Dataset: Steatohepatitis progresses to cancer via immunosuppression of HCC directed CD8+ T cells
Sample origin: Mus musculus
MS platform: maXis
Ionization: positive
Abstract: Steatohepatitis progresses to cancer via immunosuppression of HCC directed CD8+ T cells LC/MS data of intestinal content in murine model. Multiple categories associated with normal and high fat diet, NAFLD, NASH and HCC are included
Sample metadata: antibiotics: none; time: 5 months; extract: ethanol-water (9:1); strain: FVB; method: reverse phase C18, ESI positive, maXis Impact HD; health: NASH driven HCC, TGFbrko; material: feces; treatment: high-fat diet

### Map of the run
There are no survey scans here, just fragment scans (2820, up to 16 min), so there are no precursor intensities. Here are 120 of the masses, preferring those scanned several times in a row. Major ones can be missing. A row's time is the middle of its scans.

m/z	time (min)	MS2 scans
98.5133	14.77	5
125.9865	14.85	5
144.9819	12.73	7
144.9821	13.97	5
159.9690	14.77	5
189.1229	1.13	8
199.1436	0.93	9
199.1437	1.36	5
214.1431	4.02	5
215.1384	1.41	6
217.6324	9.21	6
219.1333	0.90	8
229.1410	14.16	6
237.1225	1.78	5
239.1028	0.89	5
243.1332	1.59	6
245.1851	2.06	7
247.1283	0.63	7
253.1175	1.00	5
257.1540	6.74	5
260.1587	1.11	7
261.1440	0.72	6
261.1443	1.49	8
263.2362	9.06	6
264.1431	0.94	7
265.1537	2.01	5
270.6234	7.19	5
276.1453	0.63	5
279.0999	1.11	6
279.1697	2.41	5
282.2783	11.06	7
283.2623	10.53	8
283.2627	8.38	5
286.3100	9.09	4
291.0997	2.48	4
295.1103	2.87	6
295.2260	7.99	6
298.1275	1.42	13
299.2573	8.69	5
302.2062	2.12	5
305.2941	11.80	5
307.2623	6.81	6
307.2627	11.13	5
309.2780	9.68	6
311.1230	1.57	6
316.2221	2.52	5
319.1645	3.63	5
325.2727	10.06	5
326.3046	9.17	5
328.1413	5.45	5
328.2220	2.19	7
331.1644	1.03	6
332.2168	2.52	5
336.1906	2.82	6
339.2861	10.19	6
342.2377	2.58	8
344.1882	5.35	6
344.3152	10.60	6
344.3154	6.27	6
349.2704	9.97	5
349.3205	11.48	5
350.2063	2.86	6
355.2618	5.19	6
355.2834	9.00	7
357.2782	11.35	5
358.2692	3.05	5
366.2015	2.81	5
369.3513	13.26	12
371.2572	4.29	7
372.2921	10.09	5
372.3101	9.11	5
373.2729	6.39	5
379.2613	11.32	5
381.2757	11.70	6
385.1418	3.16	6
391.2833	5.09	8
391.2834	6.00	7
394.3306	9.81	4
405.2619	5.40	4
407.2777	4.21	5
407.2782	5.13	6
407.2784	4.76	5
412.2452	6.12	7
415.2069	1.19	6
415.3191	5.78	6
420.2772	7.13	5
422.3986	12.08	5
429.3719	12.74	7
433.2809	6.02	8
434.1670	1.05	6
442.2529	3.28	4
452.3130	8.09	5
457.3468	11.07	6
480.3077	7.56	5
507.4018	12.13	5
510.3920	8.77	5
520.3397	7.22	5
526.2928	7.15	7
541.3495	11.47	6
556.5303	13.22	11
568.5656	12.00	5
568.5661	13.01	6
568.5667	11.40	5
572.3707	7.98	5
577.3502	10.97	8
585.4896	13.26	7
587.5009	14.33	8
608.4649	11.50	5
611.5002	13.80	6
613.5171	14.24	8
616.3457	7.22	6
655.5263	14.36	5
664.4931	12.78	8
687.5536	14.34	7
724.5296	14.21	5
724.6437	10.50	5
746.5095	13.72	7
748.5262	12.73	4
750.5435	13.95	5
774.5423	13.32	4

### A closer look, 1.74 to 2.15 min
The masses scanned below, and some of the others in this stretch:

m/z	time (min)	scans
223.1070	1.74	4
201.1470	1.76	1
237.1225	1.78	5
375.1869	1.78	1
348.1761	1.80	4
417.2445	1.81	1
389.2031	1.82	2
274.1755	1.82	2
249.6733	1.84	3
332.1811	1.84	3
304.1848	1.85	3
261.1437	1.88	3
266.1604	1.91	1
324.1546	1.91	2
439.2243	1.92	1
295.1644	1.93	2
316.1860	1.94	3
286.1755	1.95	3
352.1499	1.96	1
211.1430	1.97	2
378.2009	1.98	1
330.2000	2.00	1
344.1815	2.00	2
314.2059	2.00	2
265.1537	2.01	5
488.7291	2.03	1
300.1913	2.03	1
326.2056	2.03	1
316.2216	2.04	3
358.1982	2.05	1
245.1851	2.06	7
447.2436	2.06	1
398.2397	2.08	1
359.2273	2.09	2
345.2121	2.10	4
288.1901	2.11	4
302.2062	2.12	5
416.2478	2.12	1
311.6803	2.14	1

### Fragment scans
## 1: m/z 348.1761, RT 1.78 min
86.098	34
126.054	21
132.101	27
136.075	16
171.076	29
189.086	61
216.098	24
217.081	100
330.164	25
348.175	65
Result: Likely formula C14H25N3O7 ([M+H]+, ion C14H26N3O7+). Confidence 0.98.
Fragment ions:
  136.075 C8H10NO+
  171.076 C7H11N2O3+
  189.086 C7H13N2O4+
  216.098 C8H14N3O4+
  217.081 C8H13N2O5+
  348.175 precursor

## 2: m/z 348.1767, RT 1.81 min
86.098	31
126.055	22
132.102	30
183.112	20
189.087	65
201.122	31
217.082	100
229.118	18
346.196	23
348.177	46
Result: Likely formula C14H25N3O7 ([M+H]+, ion C14H26N3O7+). Confidence 0.98.
Fragment ions:
  126.055 C6H8NO2+
  132.102 C6H14NO2+
  189.087 C7H13N2O4+
  217.082 C8H13N2O5+
  229.118 C10H17N2O4+
  348.177 precursor

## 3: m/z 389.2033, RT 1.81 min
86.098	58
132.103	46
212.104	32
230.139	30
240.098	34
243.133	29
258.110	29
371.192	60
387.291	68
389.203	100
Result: Likely formula C16H28N4O7 ([M+H]+, ion C16H29N4O7+). This scan alone may not settle the call. Confidence 0.91.
Fragment ions:
  86.098 C5H12N+
  132.103 C6H14NO2+
  212.104 C9H14N3O3+
  230.139 C11H20NO4+
  240.098 C10H14N3O4+
  243.133 C11H19N2O4+
  258.110 C10H16N3O5+
  371.192 C16H27N4O6+
  389.203 precursor

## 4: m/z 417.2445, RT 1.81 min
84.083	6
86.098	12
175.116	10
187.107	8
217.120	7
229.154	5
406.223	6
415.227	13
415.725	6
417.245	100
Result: Tentative composition C17H33N6O6+.

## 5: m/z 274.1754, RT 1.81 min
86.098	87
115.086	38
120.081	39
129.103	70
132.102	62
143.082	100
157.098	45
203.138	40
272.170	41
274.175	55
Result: Small ions: 143.082 C6H11N2O2+, 129.103 C6H13N2O+, 115.086 C5H11N2O+.

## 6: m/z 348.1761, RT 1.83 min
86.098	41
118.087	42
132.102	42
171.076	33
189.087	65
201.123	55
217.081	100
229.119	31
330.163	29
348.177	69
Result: Likely formula C14H25N3O7 ([M+H]+, ion C14H26N3O7+). Confidence 0.91.
Fragment ions:
  118.087 C5H12NO2+
  132.102 C6H14NO2+
  171.076 C7H11N2O3+
  189.087 C7H13N2O4+
  201.123 C9H17N2O3+
  229.119 C10H17N2O4+
  348.177 precursor

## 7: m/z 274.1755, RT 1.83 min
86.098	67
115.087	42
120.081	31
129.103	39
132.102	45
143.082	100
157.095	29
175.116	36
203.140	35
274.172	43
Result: Likely formula C12H23N3O4 ([M+H]+, ion C12H24N3O4+). Confidence 0.77. Likely class: Carboxylic acids and derivatives.
Fragment ions:
  115.087 C5H11N2O+
  120.081 C8H10N+
  129.103 C6H13N2O+
  132.102 C6H14NO2+
  143.082 C6H11N2O2+
  203.140 C9H19N2O3+
Possible structures for C12H23N3O4 [M+H]+ (probability):
  Ala-Ala-Leu, CC(C)CC(NC(=O)C(C)NC(=O)C(C)N)C(=O)O, p=31%
  Ala-Ala-Ile, CCC(C)C(NC(=O)C(C)NC(=O)C(C)N)C(=O)O, p=15%
  something else, p=54%

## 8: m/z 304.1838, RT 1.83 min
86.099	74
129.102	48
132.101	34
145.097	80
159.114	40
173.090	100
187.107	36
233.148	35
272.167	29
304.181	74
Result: No confident match or formula.

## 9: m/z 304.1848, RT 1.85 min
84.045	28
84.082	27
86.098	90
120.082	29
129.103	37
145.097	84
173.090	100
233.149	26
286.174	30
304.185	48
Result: Likely formula C13H25N3O5 ([M+H]+, ion C13H26N3O5+).

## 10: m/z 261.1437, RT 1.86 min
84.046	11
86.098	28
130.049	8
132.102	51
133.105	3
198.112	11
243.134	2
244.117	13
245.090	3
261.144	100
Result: Putatively gamma-Glutamylleucine (C11H20N2O5, [M+H]+): CC(C)CC(NC(=O)CCC(N)C(=O)O)C(=O)O Isomers are not excluded. (Organic acids and derivatives / Carboxylic acids and derivatives).
Fragment ions:
  86.098 C5H12N+
  130.049 C5H8NO3+
  132.102 C6H14NO2+
  198.112 C10H16NO3+
  243.134 C11H19N2O4+
  244.117 C11H18NO5+
  261.144 precursor

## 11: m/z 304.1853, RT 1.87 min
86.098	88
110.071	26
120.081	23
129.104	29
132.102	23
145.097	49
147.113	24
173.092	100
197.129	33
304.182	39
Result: Likely formula C13H25N3O5 ([M+H]+, ion C13H26N3O5+). This scan alone may not settle the call. Confidence 0.78.
Fragment ions:
  110.071 C5H8N3+
  120.081 C8H10N+
  132.102 C6H14NO2+
  145.097 C6H13N2O2+
  147.113 C6H15N2O2+
  173.092 C7H13N2O3+
  197.129 C10H17N2O2+
Possible structures for C13H25N3O5 [M+H]+ (probability):
  Thr-Ala-Leu, CC(C)CC(NC(=O)C(C)NC(=O)C(N)C(C)O)C(=O)O, p=11%
  Thr-Ala-Ile, CCC(C)C(NC(=O)C(C)NC(=O)C(N)C(C)O)C(=O)O, p=7%
  Ala-Thr-Leu, CC(C)CC(NC(=O)C(NC(=O)C(C)N)C(C)O)C(=O)O, p=3%
  something else, p=79%

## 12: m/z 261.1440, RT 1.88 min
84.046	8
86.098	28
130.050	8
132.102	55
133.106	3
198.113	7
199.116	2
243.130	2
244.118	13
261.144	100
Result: [M+H]+, C11H20N2O5, CC(C)CC(NC(=O)CCC(N)C(=O)O)C(=O)O, gamma-Glutamylleucine [level 2] Regioisomers cannot be ruled out by MS2. (Organic acids and derivatives > Carboxylic acids and derivatives).
Fragment ions:
  130.050 C5H8NO3+
  132.102 C6H14NO2+
  198.113 C10H16NO3+
  244.118 C11H18NO5+
  261.144 precursor

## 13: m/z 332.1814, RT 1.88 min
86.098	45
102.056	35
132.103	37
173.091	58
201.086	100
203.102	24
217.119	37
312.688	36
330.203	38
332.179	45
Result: Likely formula C14H25N3O6 ([M+H]+, ion C14H26N3O6+).

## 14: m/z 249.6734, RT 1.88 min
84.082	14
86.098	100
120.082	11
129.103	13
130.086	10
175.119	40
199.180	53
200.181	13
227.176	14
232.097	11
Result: No annotation.

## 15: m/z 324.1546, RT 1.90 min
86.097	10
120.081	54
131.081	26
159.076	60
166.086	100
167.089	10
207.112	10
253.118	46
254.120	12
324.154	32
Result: [M+H]+ of C15H21N3O5; probably Ala-Ser-Phe, CC(N)C(=O)NC(CO)C(=O)NC(Cc1ccccc1)C(=O)O or a near isomer. Confidence 0.74.
Fragment ions:
  86.097 C5H12N+
  120.081 C8H10N+
  131.081 C5H11N2O2+
  159.076 C6H11N2O3+
  166.086 C9H12NO2+
  207.112 C11H15N2O2+
  253.118 C12H17N2O4+
  324.154 precursor

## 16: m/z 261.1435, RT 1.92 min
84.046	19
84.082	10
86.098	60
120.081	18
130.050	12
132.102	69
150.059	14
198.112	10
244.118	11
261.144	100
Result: [M+H]+ of C11H20N2O5; a weak lead is gamma-Glutamylleucine, CC(C)CC(NC(=O)CCC(N)C(=O)O)C(=O)O or something close to it. Confidence 0.54. Likely class: Carboxylic acids and derivatives. This scan alone may not settle the call.
Fragment ions:
  84.082 C5H10N+
  120.081 C8H10N+
  130.050 C5H8NO3+
  132.102 C6H14NO2+
  198.112 C10H16NO3+
  244.118 C11H18NO5+
  261.144 precursor
Possible structures for C11H20N2O5 [M+H]+ (probability):
  gamma-Glutamylleucine, CC(C)CC(NC(=O)CCC(N)C(=O)O)C(=O)O, p=37%
  gamma-Glu-Ile, CCC(C)C(NC(=O)CCC(N)C(=O)O)C(=O)O, p=17%
  2-[[(4S)-4-amino-4-carboxybutanoyl]amino]hexanoic acid, CCCCC(NC(=O)CCC(N)C(=O)O)C(=O)O, p=5%
  Glu-Leu, CC(C)CC(NC(=O)C(N)CCC(=O)O)C(=O)O, p=3%
  something else, p=38%

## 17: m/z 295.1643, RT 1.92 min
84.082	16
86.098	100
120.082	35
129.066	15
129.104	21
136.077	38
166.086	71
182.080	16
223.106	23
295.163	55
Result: Small ions: 136.077 C8H10NO+, 129.066 C5H9N2O2+, 120.082 C8H10N+. Commonly read as 136.077 (tyrosine immonium), 120.082 (phenylalanine immonium), though other structures fit.

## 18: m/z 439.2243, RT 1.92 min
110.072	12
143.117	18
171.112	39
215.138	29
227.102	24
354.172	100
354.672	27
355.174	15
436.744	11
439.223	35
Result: Tentative composition C17H32N6NaO6+. Another ion of the same compound would help confirm this.

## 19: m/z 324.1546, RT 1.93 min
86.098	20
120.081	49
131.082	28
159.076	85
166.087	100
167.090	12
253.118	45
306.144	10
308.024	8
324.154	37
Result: [M+H]+ of C15H21N3O5; probably Ala-Ser-Phe, CC(N)C(=O)NC(CO)C(=O)NC(Cc1ccccc1)C(=O)O or a near isomer. Confidence 0.74.
Fragment ions:
  120.081 C8H10N+
  131.082 C5H11N2O2+
  159.076 C6H11N2O3+
  166.087 C9H12NO2+
  253.118 C12H17N2O4+
  306.144 C15H20N3O4+
  324.154 precursor

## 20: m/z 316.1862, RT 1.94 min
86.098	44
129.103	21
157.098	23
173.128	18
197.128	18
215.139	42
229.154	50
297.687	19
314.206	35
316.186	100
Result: Likely formula C14H25N3O5 ([M+H]+, ion C14H26N3O5+). This scan alone may not settle the call. Confidence 0.83.
Fragment ions:
  86.098 C5H12N+
  129.103 C6H13N2O+
  157.098 C7H13N2O2+
  173.128 C8H17N2O2+
  197.128 C10H17N2O2+
  215.139 C10H19N2O3+
  229.154 C11H21N2O3+
  316.186 precursor

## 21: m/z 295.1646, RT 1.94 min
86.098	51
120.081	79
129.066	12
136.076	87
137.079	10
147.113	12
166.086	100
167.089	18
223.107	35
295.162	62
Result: Candidate ion formulas, none certain: C15H23N2O4+, score 0.86. Top candidate: [M+H]+ of C15H22N2O4. If C15H23N2O4+: fragments: 166.086 C9H12NO2+, 147.113 C6H15N2O2+, 136.076 C8H10NO+, 129.066 C5H9N2O2+, 120.081 C8H10N+.

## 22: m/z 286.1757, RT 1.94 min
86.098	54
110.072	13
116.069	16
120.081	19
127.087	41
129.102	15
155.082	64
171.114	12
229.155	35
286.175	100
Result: Likely formula C13H23N3O4 ([M+H]+, ion C13H24N3O4+). Confidence 0.96.
Fragment ions:
  110.072 C5H8N3+
  120.081 C8H10N+
  127.087 C6H11N2O+
  129.102 C6H13N2O+
  155.082 C7H11N2O2+
  171.114 C8H15N2O2+
  229.155 C11H21N2O3+
  286.175 precursor

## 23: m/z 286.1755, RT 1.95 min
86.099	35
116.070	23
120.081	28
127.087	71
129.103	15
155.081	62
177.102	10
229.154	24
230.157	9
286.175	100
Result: Likely formula C13H23N3O4 ([M+H]+, ion C13H24N3O4+). Confidence 0.95.
Fragment ions:
  116.070 C5H10NO2+
  120.081 C8H10N+
  127.087 C6H11N2O+
  129.103 C6H13N2O+
  177.102 C10H13N2O+
  229.154 C11H21N2O3+
  286.175 precursor

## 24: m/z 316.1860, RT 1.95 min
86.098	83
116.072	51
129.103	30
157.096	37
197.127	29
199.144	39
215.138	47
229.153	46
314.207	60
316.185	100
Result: Small ions: 116.072 C5H10NO2+.

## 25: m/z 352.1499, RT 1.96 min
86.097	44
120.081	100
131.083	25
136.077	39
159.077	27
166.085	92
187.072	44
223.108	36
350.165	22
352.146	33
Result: Likely formula C16H21N3O6 ([M+H]+, ion C16H22N3O6+). Confidence 0.91.
Fragment ions:
  86.097 C5H12N+
  120.081 C8H10N+
  131.083 C5H11N2O2+
  159.077 C6H11N2O3+
  187.072 C7H11N2O4+
  223.108 C11H15N2O3+

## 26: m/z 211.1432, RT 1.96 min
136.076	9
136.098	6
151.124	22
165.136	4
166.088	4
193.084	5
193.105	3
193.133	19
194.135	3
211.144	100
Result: Likely formula C11H18N2O2 ([M+H]+, ion C11H19N2O2+). Confidence 0.84.
Fragment ions:
  136.076 C8H10NO+
  151.124 C9H15N2+
  193.133 C11H17N2O+
  211.144 precursor

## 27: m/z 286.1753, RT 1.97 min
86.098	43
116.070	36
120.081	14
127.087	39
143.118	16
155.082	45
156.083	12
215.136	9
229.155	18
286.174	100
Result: Small ions: 155.082 C7H11N2O2+, 120.081 C8H10N+, 116.070 C5H10NO2+. Commonly read as 120.081 (phenylalanine immonium), though other structures fit.

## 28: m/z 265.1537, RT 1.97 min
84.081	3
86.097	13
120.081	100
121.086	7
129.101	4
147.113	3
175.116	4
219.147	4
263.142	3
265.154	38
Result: Likely formula C14H20N2O3 ([M+H]+, ion C14H21N2O3+). This scan alone may not settle the call. Confidence 0.78.
Fragment ions:
  86.097 C5H12N+
  120.081 C8H10N+
  265.154 precursor

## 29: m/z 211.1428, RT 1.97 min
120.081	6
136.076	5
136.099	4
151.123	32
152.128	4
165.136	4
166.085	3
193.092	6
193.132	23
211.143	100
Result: Tentative composition C11H19N2O2+. Confidence 0.59.
Fragment ions:
  120.081 C8H10N+
  136.076 C8H10NO+
  136.099 C8H12N2+•
  151.123 C9H15N2+
  211.143 precursor

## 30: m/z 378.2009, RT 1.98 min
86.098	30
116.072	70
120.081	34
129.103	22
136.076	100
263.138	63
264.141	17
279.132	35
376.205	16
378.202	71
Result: Likely formula C19H27N3O5 ([M+H]+, ion C19H28N3O5+). Confidence 0.93. Likely class: Carboxylic acids and derivatives. This scan alone may not settle the call.
Fragment ions:
  116.072 C5H10NO2+
  120.081 C8H10N+
  129.103 C6H13N2O+
  136.076 C8H10NO+
  378.202 precursor
Possible structures for C19H27N3O5 [M+H]+ (probability):
  Val-Tyr-Pro, CC(C)C(N)C(=O)NC(Cc1ccc(O)cc1)C(=O)N1CCCC1C(=O)O, p=12%
  Tyr-Val-Pro, CC(C)C(NC(=O)C(N)Cc1ccc(O)cc1)C(=O)N1CCCC1C(=O)O, p=4%
  something else, p=84%

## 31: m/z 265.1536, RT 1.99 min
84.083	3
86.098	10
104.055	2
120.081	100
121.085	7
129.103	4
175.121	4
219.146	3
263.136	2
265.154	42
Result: Likely formula C14H20N2O3 ([M+H]+, ion C14H21N2O3+). This scan alone may not settle the call. Confidence 0.78.
Fragment ions:
  120.081 C8H10N+
  129.103 C6H13N2O+
  265.154 precursor

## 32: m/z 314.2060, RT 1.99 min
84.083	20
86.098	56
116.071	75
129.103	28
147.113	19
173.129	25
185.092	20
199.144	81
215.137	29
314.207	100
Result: Likely formula C15H27N3O4 ([M+H]+, ion C15H28N3O4+). Confidence 0.94.
Fragment ions:
  116.071 C5H10NO2+
  129.103 C6H13N2O+
  147.113 C6H15N2O2+
  173.129 C8H17N2O2+
  185.092 C8H13N2O3+
  199.144 C10H19N2O2+
  314.207 precursor

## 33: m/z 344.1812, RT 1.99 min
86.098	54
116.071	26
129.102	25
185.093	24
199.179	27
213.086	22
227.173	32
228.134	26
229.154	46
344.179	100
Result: Small ions: 116.071 C5H10NO2+.

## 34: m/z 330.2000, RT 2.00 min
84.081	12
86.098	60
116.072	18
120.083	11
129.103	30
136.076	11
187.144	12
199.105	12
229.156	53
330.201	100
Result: Likely formula C15H27N3O5 ([M+H]+, ion C15H28N3O5+). This scan alone may not settle the call. Confidence 0.76.
Fragment ions:
  84.081 C5H10N+
  129.103 C6H13N2O+
  136.076 C8H10NO+
  187.144 C9H19N2O2+
  229.156 C11H21N2O3+
  330.201 precursor
Possible structures for C15H27N3O5 [M+H]+ (probability):
  Thr-Ile-Pro, CCC(C)C(NC(=O)C(N)C(C)O)C(=O)N1CCCC1C(=O)O, p=5%
  Thr-Leu-Pro, CC(C)CC(NC(=O)C(N)C(C)O)C(=O)N1CCCC1C(=O)O, p=4%
  Ile-Thr-Pro, CCC(C)C(N)C(=O)NC(C(=O)N1CCCC1C(=O)O)C(C)O, p=3%
  Leu-Thr-Pro, CC(C)CC(N)C(=O)NC(C(=O)N1CCCC1C(=O)O)C(C)O, p=3%
  something else, p=85%

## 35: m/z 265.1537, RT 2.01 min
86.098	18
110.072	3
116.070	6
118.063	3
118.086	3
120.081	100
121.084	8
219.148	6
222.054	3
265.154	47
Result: [M+H]+ of C14H20N2O3; probably Phenylalanylvaline, CC(C)C(NC(=O)C(N)Cc1ccccc1)C(=O)O or a near isomer. Confidence 0.89. Likely class: Carboxylic acids and derivatives.
Fragment ions:
  116.070 C5H10NO2+
  120.081 C8H10N+
  265.154 precursor

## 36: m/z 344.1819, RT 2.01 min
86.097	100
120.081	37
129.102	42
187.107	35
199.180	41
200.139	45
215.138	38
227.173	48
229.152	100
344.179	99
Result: Small ions: 120.081 C8H10N+, 86.097 C5H12N+. Commonly read as 120.081 (phenylalanine immonium), 86.097 (leucine or isoleucine immonium), though other structures fit.

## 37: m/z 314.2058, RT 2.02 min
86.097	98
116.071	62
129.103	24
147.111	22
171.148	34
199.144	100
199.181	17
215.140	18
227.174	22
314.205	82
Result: Small ions: 116.071 C5H10NO2+, 86.097 C5H12N+. Commonly read as 86.097 (leucine or isoleucine immonium), though other structures fit. Candidate ion formulas, none certain: C15H28N3O4+, score 0.09.

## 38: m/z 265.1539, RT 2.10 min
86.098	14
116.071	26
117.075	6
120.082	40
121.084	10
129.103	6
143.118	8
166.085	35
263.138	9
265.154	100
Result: Ion formula C14H21N2O3+; adduct and structure open. This scan alone may not settle the call.

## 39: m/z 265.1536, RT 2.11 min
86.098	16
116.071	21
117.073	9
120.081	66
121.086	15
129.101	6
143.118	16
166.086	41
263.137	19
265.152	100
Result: Candidate ion formulas, none certain: C14H21N2O3+, score 0.80. Top candidate: [M+H]+ of C14H20N2O3. If C14H21N2O3+: assigned ions: 166.086 C9H12NO2+, 143.118 C7H15N2O+, 120.081 C8H10N+, 116.071 C5H10NO2+. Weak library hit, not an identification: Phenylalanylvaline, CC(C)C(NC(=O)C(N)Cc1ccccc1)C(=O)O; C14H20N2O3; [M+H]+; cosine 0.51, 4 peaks.

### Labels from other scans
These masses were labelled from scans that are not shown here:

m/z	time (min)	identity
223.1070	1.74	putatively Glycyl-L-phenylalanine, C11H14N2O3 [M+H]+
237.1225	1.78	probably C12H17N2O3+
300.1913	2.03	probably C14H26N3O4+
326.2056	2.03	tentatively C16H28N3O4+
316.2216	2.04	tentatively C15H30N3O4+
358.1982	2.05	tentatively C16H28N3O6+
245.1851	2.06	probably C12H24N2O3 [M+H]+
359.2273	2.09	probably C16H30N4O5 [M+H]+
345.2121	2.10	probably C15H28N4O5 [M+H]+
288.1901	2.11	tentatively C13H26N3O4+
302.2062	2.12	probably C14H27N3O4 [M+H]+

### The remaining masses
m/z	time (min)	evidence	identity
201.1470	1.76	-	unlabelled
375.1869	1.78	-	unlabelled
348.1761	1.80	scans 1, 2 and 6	probably C14H25N3O7 [M+H]+
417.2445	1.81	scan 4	tentatively C17H33N6O6+
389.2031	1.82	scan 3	probably C16H28N4O7 [M+H]+
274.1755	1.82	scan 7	probably C12H23N3O4 [M+H]+
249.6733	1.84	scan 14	unlabelled
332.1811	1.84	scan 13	probably C14H25N3O6 [M+H]+
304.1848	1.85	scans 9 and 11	probably C13H25N3O5 [M+H]+
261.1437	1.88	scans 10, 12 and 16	putatively gamma-Glutamylleucine or an isomer, C11H20N2O5 [M+H]+
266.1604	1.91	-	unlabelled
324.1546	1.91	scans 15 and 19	likely Ala-Ser-Phe or an isomer, C15H21N3O5 [M+H]+
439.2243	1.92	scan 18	tentatively C17H32N6NaO6+
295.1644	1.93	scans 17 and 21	unlabelled
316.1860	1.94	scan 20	probably C14H25N3O5 [M+H]+
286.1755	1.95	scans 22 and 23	probably C13H23N3O4 [M+H]+
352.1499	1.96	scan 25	probably C16H21N3O6 [M+H]+
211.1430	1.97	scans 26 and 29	probably C11H18N2O2 [M+H]+
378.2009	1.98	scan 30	probably C19H27N3O5 [M+H]+
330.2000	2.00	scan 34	probably C15H27N3O5 [M+H]+
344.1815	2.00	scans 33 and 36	unlabelled
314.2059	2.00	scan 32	probably C15H27N3O4 [M+H]+
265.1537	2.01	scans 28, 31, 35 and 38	likely Phenylalanylvaline or an isomer, C14H20N2O3 [M+H]+
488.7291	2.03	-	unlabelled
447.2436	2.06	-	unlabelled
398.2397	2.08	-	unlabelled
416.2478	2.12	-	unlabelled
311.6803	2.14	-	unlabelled